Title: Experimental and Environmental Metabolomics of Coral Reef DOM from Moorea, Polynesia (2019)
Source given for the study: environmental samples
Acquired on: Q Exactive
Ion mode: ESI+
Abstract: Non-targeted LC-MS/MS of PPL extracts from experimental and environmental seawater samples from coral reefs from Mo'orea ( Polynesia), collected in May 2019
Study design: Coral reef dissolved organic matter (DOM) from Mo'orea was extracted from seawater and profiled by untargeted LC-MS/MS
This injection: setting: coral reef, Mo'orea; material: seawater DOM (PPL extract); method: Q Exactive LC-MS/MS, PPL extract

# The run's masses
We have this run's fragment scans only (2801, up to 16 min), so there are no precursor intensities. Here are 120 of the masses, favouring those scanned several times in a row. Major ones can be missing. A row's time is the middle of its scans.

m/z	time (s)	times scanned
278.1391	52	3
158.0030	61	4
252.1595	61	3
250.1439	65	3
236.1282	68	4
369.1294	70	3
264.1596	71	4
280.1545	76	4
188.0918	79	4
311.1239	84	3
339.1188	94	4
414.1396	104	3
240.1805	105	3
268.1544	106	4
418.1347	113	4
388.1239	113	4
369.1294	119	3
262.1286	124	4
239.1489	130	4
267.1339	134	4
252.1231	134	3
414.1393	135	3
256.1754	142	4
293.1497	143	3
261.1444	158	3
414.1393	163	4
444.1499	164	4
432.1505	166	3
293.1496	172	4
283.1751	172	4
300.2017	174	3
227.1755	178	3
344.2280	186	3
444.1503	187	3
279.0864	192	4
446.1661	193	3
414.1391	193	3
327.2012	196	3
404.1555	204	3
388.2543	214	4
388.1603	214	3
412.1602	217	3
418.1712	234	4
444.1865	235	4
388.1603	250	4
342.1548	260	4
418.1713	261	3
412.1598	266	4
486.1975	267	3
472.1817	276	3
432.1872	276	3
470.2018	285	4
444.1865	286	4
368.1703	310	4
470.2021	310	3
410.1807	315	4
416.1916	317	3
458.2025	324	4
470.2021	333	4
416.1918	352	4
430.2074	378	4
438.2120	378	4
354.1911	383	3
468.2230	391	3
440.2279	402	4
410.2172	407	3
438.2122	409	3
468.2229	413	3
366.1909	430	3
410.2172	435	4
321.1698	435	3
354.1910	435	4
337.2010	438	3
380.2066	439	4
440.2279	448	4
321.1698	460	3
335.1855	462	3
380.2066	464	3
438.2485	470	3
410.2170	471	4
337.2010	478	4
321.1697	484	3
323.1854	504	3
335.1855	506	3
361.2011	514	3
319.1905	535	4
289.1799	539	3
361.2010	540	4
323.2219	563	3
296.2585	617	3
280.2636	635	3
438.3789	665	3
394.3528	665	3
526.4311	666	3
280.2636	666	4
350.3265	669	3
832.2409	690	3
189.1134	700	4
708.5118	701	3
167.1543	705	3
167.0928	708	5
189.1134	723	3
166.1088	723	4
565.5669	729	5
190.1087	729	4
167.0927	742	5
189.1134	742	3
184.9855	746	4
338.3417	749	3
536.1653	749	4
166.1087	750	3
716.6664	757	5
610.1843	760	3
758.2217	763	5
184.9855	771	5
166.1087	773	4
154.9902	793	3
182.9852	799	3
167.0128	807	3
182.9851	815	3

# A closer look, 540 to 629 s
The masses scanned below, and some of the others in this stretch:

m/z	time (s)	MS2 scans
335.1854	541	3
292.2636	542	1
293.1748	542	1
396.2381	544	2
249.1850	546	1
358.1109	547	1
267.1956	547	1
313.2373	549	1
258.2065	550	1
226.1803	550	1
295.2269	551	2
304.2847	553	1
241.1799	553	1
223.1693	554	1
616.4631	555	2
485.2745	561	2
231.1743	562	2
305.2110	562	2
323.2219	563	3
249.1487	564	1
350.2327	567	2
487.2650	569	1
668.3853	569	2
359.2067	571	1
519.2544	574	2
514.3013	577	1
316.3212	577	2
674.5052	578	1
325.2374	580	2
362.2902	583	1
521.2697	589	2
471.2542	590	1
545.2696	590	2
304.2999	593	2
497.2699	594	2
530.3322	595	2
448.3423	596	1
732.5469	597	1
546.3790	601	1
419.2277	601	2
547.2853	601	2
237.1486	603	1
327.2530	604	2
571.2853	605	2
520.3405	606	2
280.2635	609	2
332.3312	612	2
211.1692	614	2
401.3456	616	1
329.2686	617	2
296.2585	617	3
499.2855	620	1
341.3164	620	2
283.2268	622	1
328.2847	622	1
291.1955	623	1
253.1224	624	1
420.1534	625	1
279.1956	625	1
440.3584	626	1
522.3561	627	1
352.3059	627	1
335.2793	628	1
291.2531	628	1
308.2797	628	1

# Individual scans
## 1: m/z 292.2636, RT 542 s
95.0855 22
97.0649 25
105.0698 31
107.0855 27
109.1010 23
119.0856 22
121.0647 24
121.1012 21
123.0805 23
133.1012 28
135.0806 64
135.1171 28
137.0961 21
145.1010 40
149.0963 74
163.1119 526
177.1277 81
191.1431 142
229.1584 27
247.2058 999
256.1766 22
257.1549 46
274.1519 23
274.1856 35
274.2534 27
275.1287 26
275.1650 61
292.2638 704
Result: Composition C19H34NO+; not identified further. Confidence 1.00.
Peak assignments: 135.0806 C9H11O+; 145.1010 C11H13+; 149.0963 C10H13O+; 163.1119 C11H15O+; 177.1277 C12H17O+; 191.1431 C13H19O+; 247.2058 C17H27O+; 292.2638 precursor

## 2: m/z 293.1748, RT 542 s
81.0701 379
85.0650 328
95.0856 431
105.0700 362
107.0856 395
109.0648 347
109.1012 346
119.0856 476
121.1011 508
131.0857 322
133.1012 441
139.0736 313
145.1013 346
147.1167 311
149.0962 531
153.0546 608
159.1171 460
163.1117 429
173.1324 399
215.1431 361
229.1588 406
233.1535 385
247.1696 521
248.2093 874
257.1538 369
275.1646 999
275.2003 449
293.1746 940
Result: Composition C17H25O4+; not identified further. Confidence 1.00.
Peak assignments: 81.0701 C6H9+; 85.0650 C5H9O+; 95.0856 C7H11+; 105.0700 C8H9+; 107.0856 C8H11+; 109.0648 C7H9O+; 109.1012 C8H13+; 119.0856 C9H11+; 121.1011 C9H13+; 131.0857 C10H11+; 133.1012 C10H13+; 145.1013 C11H13+; 147.1167 C11H15+; 149.0962 C10H13O+; 153.0546 C8H9O3+; 159.1171 C12H15+; 163.1117 C11H15O+; 173.1324 C13H17+; 215.1431 C15H19O+; 229.1588 C16H21O+; 233.1535 C15H21O2+; 247.1696 C16H23O2+; 257.1538 C17H21O2+; 275.1646 C17H23O3+; 293.1746 precursor

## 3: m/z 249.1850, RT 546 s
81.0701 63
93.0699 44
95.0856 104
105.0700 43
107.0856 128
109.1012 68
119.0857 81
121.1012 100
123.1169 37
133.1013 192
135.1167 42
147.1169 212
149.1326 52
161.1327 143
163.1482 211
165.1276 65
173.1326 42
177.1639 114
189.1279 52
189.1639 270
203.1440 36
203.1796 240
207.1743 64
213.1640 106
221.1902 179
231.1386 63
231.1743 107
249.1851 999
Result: Composition C16H25O2+; not identified further. Confidence 1.00.
Peak assignments: 81.0701 C6H9+; 93.0699 C7H9+; 95.0856 C7H11+; 105.0700 C8H9+; 107.0856 C8H11+; 109.1012 C8H13+; 119.0857 C9H11+; 121.1012 C9H13+; 123.1169 C9H15+; 133.1013 C10H13+; 135.1167 C10H15+; 147.1169 C11H15+; 149.1326 C11H17+; 161.1327 C12H17+; 163.1482 C12H19+; 165.1276 C11H17O+; 173.1326 C13H17+; 177.1639 C13H21+; 189.1279 C13H17O+; 189.1639 C14H21+; 203.1440 C14H19O+; 203.1796 C15H23+; 207.1743 C14H23O+; 213.1640 C16H21+; 221.1902 C15H25O+; 231.1743 C16H23O+; 249.1851 precursor

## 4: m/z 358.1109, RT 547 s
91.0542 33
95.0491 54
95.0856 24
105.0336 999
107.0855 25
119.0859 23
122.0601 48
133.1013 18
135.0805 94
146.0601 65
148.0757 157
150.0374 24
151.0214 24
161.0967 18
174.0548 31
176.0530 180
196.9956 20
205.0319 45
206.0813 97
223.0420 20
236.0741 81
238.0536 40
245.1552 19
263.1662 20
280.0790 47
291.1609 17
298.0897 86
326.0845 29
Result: Ion C19H20NO4S+, likely [M+H]+ of C19H19NO4S; structure open. Confidence 0.97.
Peak assignments: 95.0491 C6H7O+; 105.0336 C7H5O+; 122.0601 C7H8NO+; 135.0805 C9H11O+; 146.0601 C9H8NO+; 148.0757 C9H10NO+; 176.0530 C10H10NS+; 205.0319 C11H9O2S+; 206.0813 C11H12NO3+; 236.0741 C12H14NO2S+; 280.0790 C17H14NOS+; 298.0897 C17H16NO2S+
Candidates for C19H19NO4S [M+H]+, with the chance of each: COC(=O)C(CSCC(=O)c1ccccc1)NC(=O)c1ccccc1 (in silico) 0.10; not listed 0.90

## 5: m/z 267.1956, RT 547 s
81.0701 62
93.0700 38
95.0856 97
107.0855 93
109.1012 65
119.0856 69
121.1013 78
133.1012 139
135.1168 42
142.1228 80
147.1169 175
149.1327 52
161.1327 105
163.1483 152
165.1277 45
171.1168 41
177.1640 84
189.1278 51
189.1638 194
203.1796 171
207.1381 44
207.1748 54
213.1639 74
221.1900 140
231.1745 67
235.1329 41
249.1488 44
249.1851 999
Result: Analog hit: 12,15-dihydroxy-7-methyl-8-oxabicyclo[11.3.0]hexadeca-2,10-dien-9-one | CC1CCCC=CC2CC(O)CC2C(O)C=CC(=O)O1 | [M+H-H2O]+ | delta +4.0313 | +H4. Ion formula C16H27O3+. Treat the relationship as a lead only.
Peak assignments: 81.0701 C6H9+; 93.0700 C7H9+; 95.0856 C7H11+; 107.0855 C8H11+; 109.1012 C8H13+; 119.0856 C9H11+; 121.1013 C9H13+; 133.1012 C10H13+; 135.1168 C10H15+; 147.1169 C11H15+; 149.1327 C11H17+; 161.1327 C12H17+; 163.1483 C12H19+; 171.1168 C13H15+; 177.1640 C13H21+; 189.1638 C14H21+; 203.1796 C15H23+; 207.1748 C14H23O+; 213.1639 C16H21+; 221.1900 C15H25O+; 231.1745 C16H23O+; 249.1851 C16H25O2+

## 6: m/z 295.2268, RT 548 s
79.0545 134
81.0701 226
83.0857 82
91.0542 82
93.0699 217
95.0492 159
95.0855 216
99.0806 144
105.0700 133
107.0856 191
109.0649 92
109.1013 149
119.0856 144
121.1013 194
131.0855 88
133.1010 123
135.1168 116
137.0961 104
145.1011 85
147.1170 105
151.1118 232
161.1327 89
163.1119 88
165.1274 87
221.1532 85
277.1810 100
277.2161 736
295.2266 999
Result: Composition C18H31O3+; not identified further. Confidence 1.00. Class: Fatty Acyls.
Peak assignments: 79.0545 C6H7+; 81.0701 C6H9+; 83.0857 C6H11+; 91.0542 C7H7+; 93.0699 C7H9+; 95.0492 C6H7O+; 95.0855 C7H11+; 99.0806 C6H11O+; 105.0700 C8H9+; 107.0856 C8H11+; 109.0649 C7H9O+; 109.1013 C8H13+; 119.0856 C9H11+; 121.1013 C9H13+; 131.0855 C10H11+; 133.1010 C10H13+; 135.1168 C10H15+; 137.0961 C9H13O+; 145.1011 C11H13+; 147.1170 C11H15+; 151.1118 C10H15O+; 161.1327 C12H17+; 163.1119 C11H15O+; 165.1274 C11H17O+; 221.1532 C14H21O2+; 277.2161 C18H29O2+; 295.2266 precursor

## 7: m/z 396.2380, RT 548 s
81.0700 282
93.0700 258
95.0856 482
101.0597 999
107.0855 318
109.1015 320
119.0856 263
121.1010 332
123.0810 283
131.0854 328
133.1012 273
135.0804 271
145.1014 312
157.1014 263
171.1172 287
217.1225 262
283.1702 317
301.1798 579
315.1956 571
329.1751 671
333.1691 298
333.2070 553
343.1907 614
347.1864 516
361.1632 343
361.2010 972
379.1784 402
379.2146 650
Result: Ion C21H34NO6+, likely [M+NH4]+ of C21H30O6; structure open. Confidence 0.95.
Peak assignments: 81.0700 C6H9+; 93.0700 C7H9+; 95.0856 C7H11+; 101.0597 C5H9O2+; 107.0855 C8H11+; 109.1015 C8H13+; 119.0856 C9H11+; 121.1010 C9H13+; 123.0810 C8H11O+; 131.0854 C10H11+; 133.1012 C10H13+; 135.0804 C9H11O+; 145.1014 C11H13+; 157.1014 C12H13+; 171.1172 C13H15+; 217.1225 C14H17O2+; 283.1702 C19H23O2+; 301.1798 C19H25O3+; 315.1956 C20H27O3+; 329.1751 C20H25O4+; 333.1691 C19H25O5+; 333.2070 C20H29O4+; 343.1907 C21H27O4+; 347.1864 C20H27O5+; 361.2010 C21H29O5+

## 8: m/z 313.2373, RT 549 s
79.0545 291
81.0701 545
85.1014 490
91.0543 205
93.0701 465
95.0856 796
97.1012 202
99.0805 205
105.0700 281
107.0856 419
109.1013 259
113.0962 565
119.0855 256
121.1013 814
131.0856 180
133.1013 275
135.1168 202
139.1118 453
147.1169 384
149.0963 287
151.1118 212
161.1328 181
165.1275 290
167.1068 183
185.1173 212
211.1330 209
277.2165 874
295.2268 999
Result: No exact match. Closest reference: FA 18:2;O3 ([M+H-H2O]+ 311.2217), shifted by +2.0157 (+H2). Ion formula C18H33O4+. The link is tentative.
Peak assignments: 79.0545 C6H7+; 81.0701 C6H9+; 85.1014 C6H13+; 91.0543 C7H7+; 93.0701 C7H9+; 95.0856 C7H11+; 97.1012 C7H13+; 99.0805 C6H11O+; 105.0700 C8H9+; 107.0856 C8H11+; 109.1013 C8H13+; 113.0962 C7H13O+; 119.0855 C9H11+; 121.1013 C9H13+; 131.0856 C10H11+; 133.1013 C10H13+; 135.1168 C10H15+; 139.1118 C9H15O+; 147.1169 C11H15+; 149.0963 C10H13O+; 151.1118 C10H15O+; 161.1328 C12H17+; 165.1275 C11H17O+; 277.2165 C18H29O2+; 295.2268 C18H31O3+

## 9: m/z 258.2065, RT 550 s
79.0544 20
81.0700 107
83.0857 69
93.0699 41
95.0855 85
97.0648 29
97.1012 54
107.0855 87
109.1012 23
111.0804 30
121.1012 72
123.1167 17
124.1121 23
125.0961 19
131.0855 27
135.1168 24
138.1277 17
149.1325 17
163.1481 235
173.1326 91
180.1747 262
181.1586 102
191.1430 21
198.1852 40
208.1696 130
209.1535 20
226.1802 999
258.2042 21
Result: Composition C14H28NO3+; not identified further. Confidence 1.00.
Peak assignments: 81.0700 C6H9+; 83.0857 C6H11+; 93.0699 C7H9+; 95.0855 C7H11+; 97.1012 C7H13+; 107.0855 C8H11+; 121.1012 C9H13+; 163.1481 C12H19+; 173.1326 C13H17+; 180.1747 C12H22N+; 181.1586 C12H21O+; 208.1696 C13H22NO+; 226.1802 C13H24NO2+; 258.2042 precursor

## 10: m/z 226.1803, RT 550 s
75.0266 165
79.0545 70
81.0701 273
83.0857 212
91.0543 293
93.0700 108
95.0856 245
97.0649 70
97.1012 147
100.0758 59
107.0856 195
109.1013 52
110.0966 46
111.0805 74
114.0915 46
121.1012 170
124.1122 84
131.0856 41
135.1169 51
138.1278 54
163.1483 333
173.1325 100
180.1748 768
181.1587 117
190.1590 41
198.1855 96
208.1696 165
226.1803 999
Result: Level 3: related to the [M+H-H2O]+ ion of Brassylic acid, O=C(O)CCCCCCCCCCCC(=O)O, with +HN -O (-0.9840 Da). Ion formula C13H24NO2+. Treat the relationship as a lead only.
Peak assignments: 79.0545 C6H7+; 81.0701 C6H9+; 83.0857 C6H11+; 91.0543 C7H7+; 93.0700 C7H9+; 95.0856 C7H11+; 97.0649 C6H9O+; 97.1012 C7H13+; 100.0758 C5H10NO+; 107.0856 C8H11+; 109.1013 C8H13+; 110.0966 C7H12N+; 111.0805 C7H11O+; 114.0915 C6H12NO+; 121.1012 C9H13+; 124.1122 C8H14N+; 131.0856 C10H11+; 135.1169 C10H15+; 138.1278 C9H16N+; 163.1483 C12H19+; 173.1325 C13H17+; 180.1748 C12H22N+; 181.1587 C12H21O+; 190.1590 C13H20N+; 208.1696 C13H22NO+; 226.1803 precursor

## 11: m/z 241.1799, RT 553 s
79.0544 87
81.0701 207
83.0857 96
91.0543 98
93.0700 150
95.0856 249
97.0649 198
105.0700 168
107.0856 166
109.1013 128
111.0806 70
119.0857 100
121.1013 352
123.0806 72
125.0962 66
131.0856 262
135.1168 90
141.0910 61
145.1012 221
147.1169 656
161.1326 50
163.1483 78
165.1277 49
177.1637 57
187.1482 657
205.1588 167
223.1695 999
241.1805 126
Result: Tentatively the lipid FA 14:2;O (C14H24O3, [M+H]+). Confidence 0.51.
Peak assignments: 79.0544 C6H7+; 81.0701 C6H9+; 83.0857 C6H11+; 91.0543 C7H7+; 93.0700 C7H9+; 95.0856 C7H11+; 97.0649 C6H9O+; 105.0700 C8H9+; 107.0856 C8H11+; 109.1013 C8H13+; 111.0806 C7H11O+; 119.0857 C9H11+; 121.1013 C9H13+; 123.0806 C8H11O+; 125.0962 C8H13O+; 131.0856 C10H11+; 135.1168 C10H15+; 141.0910 C8H13O2+; 145.1012 C11H13+; 147.1169 C11H15+; 161.1326 C12H17+; 163.1483 C12H19+; 165.1277 C11H17O+; 177.1637 C13H21+; 187.1482 C14H19+; 205.1588 C14H21O+; 223.1695 C14H23O2+; 241.1805 precursor

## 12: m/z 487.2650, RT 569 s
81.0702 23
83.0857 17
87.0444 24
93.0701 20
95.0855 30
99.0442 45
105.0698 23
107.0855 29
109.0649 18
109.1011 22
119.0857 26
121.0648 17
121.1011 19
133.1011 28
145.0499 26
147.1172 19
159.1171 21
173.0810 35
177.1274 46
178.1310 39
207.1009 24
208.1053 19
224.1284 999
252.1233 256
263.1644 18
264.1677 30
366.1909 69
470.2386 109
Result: Best ion formula, uncertain: C23H39N2O9+. Confidence 0.75.
Peak assignments: 99.0442 C5H7O2+; 177.1274 C12H17O+; 224.1284 C12H18NO3+; 252.1233 C13H18NO4+; 366.1909 C19H28NO6+; 470.2386 C23H36NO9+

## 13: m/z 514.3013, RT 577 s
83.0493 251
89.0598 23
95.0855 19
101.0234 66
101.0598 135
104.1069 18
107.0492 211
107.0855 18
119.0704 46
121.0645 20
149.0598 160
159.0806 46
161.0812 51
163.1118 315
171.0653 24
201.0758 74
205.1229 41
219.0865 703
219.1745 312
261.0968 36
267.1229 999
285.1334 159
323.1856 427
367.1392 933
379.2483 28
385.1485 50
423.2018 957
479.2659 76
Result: Ion C26H44NO9+, likely [M+NH4]+ of C26H40O9; structure open. Confidence 0.97.
Peak assignments: 83.0493 C5H7O+; 101.0234 C4H5O3+; 101.0598 C5H9O2+; 107.0492 C7H7O+; 119.0704 C5H11O3+; 149.0598 C9H9O2+; 159.0806 C11H11O+; 161.0812 C7H13O4+; 163.1118 C11H15O+; 201.0758 C9H13O5+; 205.1229 C13H17O2+; 219.0865 C9H15O6+; 219.1745 C15H23O+; 267.1229 C14H19O5+; 285.1334 C14H21O6+; 323.1856 C18H27O5+; 385.1485 C18H25O9+
Candidates for C26H40O9 [M+NH4]+, with the chance of each: CC(C)(C)c1cc(CCC(=O)OCC(CO)(CO)COC(=O)CCC(=O)O)cc(C(C)(C)C)c1O (in silico) 0.17; not listed 0.83

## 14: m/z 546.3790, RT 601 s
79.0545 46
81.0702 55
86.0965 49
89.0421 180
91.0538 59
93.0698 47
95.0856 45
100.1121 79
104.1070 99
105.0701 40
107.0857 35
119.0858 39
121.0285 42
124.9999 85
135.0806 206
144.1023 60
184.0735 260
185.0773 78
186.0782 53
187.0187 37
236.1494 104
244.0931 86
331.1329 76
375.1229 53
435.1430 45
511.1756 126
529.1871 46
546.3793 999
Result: [M+H]+ of LDGTS 22:6, C32H51NO6 (rule-based lipid annotation).
Peak assignments: 79.0545 C6H7+; 81.0702 C6H9+; 91.0538 C7H7+; 93.0698 C7H9+; 95.0856 C7H11+; 100.1121 C6H14N+; 105.0701 C8H9+; 107.0857 C8H11+; 119.0858 C9H11+; 121.0285 C7H5O2+; 135.0806 C9H11O+; 144.1023 C7H14NO2+; 236.1494 C10H22NO5+; 546.3793 precursor

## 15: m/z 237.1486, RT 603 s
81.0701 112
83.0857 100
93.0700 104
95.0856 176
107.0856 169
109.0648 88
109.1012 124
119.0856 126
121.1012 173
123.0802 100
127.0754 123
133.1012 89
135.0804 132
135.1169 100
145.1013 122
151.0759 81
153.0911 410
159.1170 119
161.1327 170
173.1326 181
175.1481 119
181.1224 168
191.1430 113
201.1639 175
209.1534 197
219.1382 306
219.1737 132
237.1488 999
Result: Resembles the [M+H]+ spectrum of Walleminone (C=C1CC(O)C(O)C(C)C(=O)CC2C1CC2(C)C, m/z 253.1798); the precursor differs by -CH4. Formula C14H20O3, [M+H]+. The link is tentative.
Peak assignments: 81.0701 C6H9+; 83.0857 C6H11+; 93.0700 C7H9+; 95.0856 C7H11+; 107.0856 C8H11+; 109.0648 C7H9O+; 109.1012 C8H13+; 119.0856 C9H11+; 121.1012 C9H13+; 123.0802 C8H11O+; 133.1012 C10H13+; 135.0804 C9H11O+; 135.1169 C10H15+; 145.1013 C11H13+; 151.0759 C9H11O2+; 153.0911 C9H13O2+; 159.1170 C12H15+; 161.1327 C12H17+; 173.1326 C13H17+; 175.1481 C13H19+; 181.1224 C11H17O2+; 219.1382 C14H19O2+; 237.1488 precursor

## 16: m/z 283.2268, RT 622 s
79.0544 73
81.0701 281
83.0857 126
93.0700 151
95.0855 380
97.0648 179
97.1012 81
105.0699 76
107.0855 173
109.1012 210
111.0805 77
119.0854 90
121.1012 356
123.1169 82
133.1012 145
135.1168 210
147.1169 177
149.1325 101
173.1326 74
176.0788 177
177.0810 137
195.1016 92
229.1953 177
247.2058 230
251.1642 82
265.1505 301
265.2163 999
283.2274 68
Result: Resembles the [M+H]+ spectrum of FA 18:2;O (m/z 297.2424); the precursor differs by -CH2. Likely C17H30O3, observed as [M+H]+. The link is tentative.
Peak assignments: 79.0544 C6H7+; 81.0701 C6H9+; 83.0857 C6H11+; 93.0700 C7H9+; 95.0855 C7H11+; 97.0648 C6H9O+; 97.1012 C7H13+; 105.0699 C8H9+; 107.0855 C8H11+; 109.1012 C8H13+; 111.0805 C7H11O+; 119.0854 C9H11+; 121.1012 C9H13+; 123.1169 C9H15+; 133.1012 C10H13+; 135.1168 C10H15+; 147.1169 C11H15+; 149.1325 C11H17+; 229.1953 C17H25+; 247.2058 C17H27O+; 265.2163 C17H29O2+; 283.2274 precursor

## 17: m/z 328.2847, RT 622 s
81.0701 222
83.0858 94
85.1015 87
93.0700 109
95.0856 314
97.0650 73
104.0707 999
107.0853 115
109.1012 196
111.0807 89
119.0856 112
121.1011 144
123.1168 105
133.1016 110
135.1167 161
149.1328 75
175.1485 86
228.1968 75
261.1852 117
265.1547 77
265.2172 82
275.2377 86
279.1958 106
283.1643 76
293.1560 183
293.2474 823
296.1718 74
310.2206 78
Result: Composition C19H38NO3+; not identified further. Confidence 0.97.
Peak assignments: 81.0701 C6H9+; 83.0858 C6H11+; 85.1015 C6H13+; 93.0700 C7H9+; 95.0856 C7H11+; 97.0650 C6H9O+; 107.0853 C8H11+; 109.1012 C8H13+; 111.0807 C7H11O+; 119.0856 C9H11+; 121.1011 C9H13+; 123.1168 C9H15+; 133.1016 C10H13+; 135.1167 C10H15+; 149.1328 C11H17+; 175.1485 C13H19+; 228.1968 C13H26NO2+; 265.2172 C17H29O2+; 275.2377 C19H31O+; 293.2474 C19H33O2+

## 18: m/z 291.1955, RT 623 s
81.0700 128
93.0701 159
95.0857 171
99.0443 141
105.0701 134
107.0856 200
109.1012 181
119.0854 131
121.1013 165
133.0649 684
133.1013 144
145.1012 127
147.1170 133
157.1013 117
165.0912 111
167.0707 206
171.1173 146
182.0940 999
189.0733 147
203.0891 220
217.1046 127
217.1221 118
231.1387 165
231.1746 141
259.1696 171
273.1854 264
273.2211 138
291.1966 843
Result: Composition C18H27O3+; not identified further. Confidence 1.00.
Peak assignments: 81.0700 C6H9+; 93.0701 C7H9+; 95.0857 C7H11+; 99.0443 C5H7O2+; 105.0701 C8H9+; 107.0856 C8H11+; 109.1012 C8H13+; 119.0854 C9H11+; 121.1013 C9H13+; 133.0649 C9H9O+; 133.1013 C10H13+; 145.1012 C11H13+; 147.1170 C11H15+; 157.1013 C12H13+; 165.0912 C10H13O2+; 167.0707 C9H11O3+; 171.1173 C13H15+; 182.0940 C10H14O3+•; 217.1221 C14H17O2+; 231.1387 C15H19O2+; 231.1746 C16H23O+; 259.1696 C17H23O2+; 273.1854 C18H25O2+; 291.1966 precursor

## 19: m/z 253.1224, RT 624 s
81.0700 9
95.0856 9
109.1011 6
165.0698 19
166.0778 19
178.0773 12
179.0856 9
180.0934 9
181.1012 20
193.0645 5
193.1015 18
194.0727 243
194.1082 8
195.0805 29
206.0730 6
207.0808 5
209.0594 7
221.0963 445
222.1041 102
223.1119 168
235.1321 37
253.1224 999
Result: Composition C17H17O2+; not identified further. Confidence 1.00.
Peak assignments: 165.0698 C13H9+; 181.1012 C14H13+; 194.0727 C14H10O+•; 195.0805 C14H11O+; 221.0963 C16H13O+; 222.1041 C16H14O+•; 223.1119 C16H15O+; 253.1224 precursor

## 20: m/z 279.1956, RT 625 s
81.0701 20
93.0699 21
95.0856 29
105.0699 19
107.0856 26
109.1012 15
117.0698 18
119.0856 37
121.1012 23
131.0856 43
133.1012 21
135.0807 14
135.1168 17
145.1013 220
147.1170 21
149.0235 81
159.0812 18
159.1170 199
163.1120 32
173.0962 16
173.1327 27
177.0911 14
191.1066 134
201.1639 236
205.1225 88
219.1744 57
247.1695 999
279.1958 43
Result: Composition C17H27O3+; not identified further. Confidence 1.00.
Peak assignments: 131.0856 C10H11+; 145.1013 C11H13+; 159.1170 C12H15+; 191.1066 C12H15O2+; 201.1639 C15H21+; 205.1225 C13H17O2+; 219.1744 C15H23O+; 247.1695 C16H23O2+; 279.1958 precursor

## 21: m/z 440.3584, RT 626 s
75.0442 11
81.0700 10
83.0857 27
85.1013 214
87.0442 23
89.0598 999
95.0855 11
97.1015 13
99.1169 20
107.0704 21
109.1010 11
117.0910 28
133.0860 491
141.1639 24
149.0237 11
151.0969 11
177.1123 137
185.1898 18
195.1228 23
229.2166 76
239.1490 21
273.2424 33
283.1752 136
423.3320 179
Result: Ion C22H50NO7+, likely [M+NH4]+ of C22H46O7; structure open. Confidence 1.00.
Peak assignments: 85.1013 C6H13+; 89.0598 C4H9O2+; 133.0860 C6H13O3+; 177.1123 C8H17O4+; 229.2166 C14H29O2+; 283.1752 C12H27O7+; 423.3320 C22H47O7+
Candidates for C22H46O7 [M+NH4]+, with the chance of each: CCCCCCCCCCOCCOCCOCCOCCOCCOCCO 0.45; CC(C)CCCCCCCOCCOCCOCCOCCOCCOCCO 0.06; not listed 0.49

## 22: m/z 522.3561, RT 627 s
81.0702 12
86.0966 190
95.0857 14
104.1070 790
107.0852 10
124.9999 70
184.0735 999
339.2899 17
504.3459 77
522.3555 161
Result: Fragments are those of a lysophosphatidylcholine. Mass fits LPC 18:1, C26H52NO7P, as [M+H]+.
Peak assignments: 86.0966 C5H12N+; 104.1070 C5H14NO+; 124.9999 C2H6O4P+; 184.0735 C5H15NO4P+; 504.3459 C26H51NO6P+; 522.3555 precursor

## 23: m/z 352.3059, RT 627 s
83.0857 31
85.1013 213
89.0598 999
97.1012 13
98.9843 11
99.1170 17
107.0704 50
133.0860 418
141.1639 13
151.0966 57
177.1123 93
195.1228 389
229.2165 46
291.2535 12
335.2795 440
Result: Ion C18H42NO5+, likely [M+NH4]+ of C18H38O5; structure open. Confidence 0.99.
Peak assignments: 85.1013 C6H13+; 107.0704 C4H11O3+; 151.0966 C6H15O4+; 195.1228 C8H19O5+; 335.2795 C18H39O5+
Candidates for C18H38O5 [M+NH4]+, with the chance of each: 2-[2-[2-(2-decoxyethoxy)ethoxy]ethoxy]ethanol, CCCCCCCCCCOCCOCCOCCOCCO 0.37; 2-[2-[2-[2-(8-methylnonoxy)ethoxy]ethoxy]ethoxy]ethanol, CC(C)CCCCCCCOCCOCCOCCOCCO 0.05; not listed 0.58

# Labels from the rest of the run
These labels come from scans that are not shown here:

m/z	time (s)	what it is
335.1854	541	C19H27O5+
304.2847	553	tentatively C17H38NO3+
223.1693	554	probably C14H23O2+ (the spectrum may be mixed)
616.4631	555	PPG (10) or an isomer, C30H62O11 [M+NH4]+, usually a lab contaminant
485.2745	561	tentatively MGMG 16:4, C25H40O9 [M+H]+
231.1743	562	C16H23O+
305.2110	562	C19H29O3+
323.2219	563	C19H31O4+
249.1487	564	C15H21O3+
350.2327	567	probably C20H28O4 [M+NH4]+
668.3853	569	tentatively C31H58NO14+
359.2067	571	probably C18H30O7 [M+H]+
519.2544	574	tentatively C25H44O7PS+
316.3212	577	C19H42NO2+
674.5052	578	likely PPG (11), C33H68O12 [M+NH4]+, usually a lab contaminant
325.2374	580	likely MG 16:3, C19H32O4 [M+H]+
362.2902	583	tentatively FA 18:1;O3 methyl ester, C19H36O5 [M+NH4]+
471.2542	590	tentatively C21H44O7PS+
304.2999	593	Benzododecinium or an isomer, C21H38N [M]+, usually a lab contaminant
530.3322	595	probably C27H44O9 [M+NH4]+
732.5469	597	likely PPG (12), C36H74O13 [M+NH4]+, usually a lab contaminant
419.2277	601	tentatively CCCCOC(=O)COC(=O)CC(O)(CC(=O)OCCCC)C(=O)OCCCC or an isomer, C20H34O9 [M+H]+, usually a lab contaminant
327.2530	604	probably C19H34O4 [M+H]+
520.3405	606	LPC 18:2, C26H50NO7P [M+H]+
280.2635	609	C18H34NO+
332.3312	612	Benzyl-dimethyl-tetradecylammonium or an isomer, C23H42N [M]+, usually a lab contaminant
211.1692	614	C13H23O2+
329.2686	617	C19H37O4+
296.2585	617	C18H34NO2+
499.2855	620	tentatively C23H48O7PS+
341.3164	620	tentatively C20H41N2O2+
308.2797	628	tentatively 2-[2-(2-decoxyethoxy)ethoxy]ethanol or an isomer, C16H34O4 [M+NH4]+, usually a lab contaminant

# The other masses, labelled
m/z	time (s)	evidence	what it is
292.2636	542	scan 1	C19H34NO+
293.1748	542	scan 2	C17H25O4+
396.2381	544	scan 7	probably C21H30O6 [M+NH4]+
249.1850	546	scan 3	C16H25O2+
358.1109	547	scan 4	probably C19H19NO4S [M+H]+
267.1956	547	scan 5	C16H27O3+
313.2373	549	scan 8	C18H33O4+
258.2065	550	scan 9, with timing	probably [M+NH4]+ of the molecule that gives 241.1799 (tentatively FA 14:2;O)
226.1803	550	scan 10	C13H24NO2+
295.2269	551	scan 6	C18H31O3+
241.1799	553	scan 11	tentatively FA 14:2;O, C14H24O3 [M+H]+
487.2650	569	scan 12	tentatively C23H39N2O9+
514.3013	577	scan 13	probably C26H40O9 [M+NH4]+
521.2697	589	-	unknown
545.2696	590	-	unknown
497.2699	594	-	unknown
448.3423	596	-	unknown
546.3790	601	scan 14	LDGTS 22:6, C32H51NO6 [M+H]+
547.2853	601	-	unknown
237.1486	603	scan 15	probably C14H20O3 [M+H]+
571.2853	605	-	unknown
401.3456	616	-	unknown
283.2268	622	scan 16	probably C17H30O3 [M+H]+
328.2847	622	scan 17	C19H38NO3+
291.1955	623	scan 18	C18H27O3+
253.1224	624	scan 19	C17H17O2+
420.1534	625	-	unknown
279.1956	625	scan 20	C17H27O3+
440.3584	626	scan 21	probably C22H46O7 [M+NH4]+
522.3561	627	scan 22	LPC 18:1, C26H52NO7P [M+H]+
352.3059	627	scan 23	probably C18H38O5 [M+NH4]+
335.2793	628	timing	probably [M+H]+ of the molecule that gives 352.3059 (C18H38O5)
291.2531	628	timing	probably [M+H]+ of the molecule that gives 308.2797 (tentatively 2-[2-(2-decoxyethoxy)ethoxy]ethanol or an isomer), usually a lab contaminant

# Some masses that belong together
- At 553 s, 2 masses probably come from one molecule, tentatively FA 14:2;O (C14H24O3): 241.1799 [M+H]+ and 258.2065 [M+NH4]+.
- At 627 s, 2 masses probably come from one molecule, C18H38O5: 352.3059 [M+NH4]+ and 335.2793 [M+H]+.
- At 628 s, 2 masses probably come from one molecule, tentatively 2-[2-(2-decoxyethoxy)ethoxy]ethanol or an isomer (C16H34O4), usually a lab contaminant: 308.2797 [M+NH4]+ and 291.2531 [M+H]+.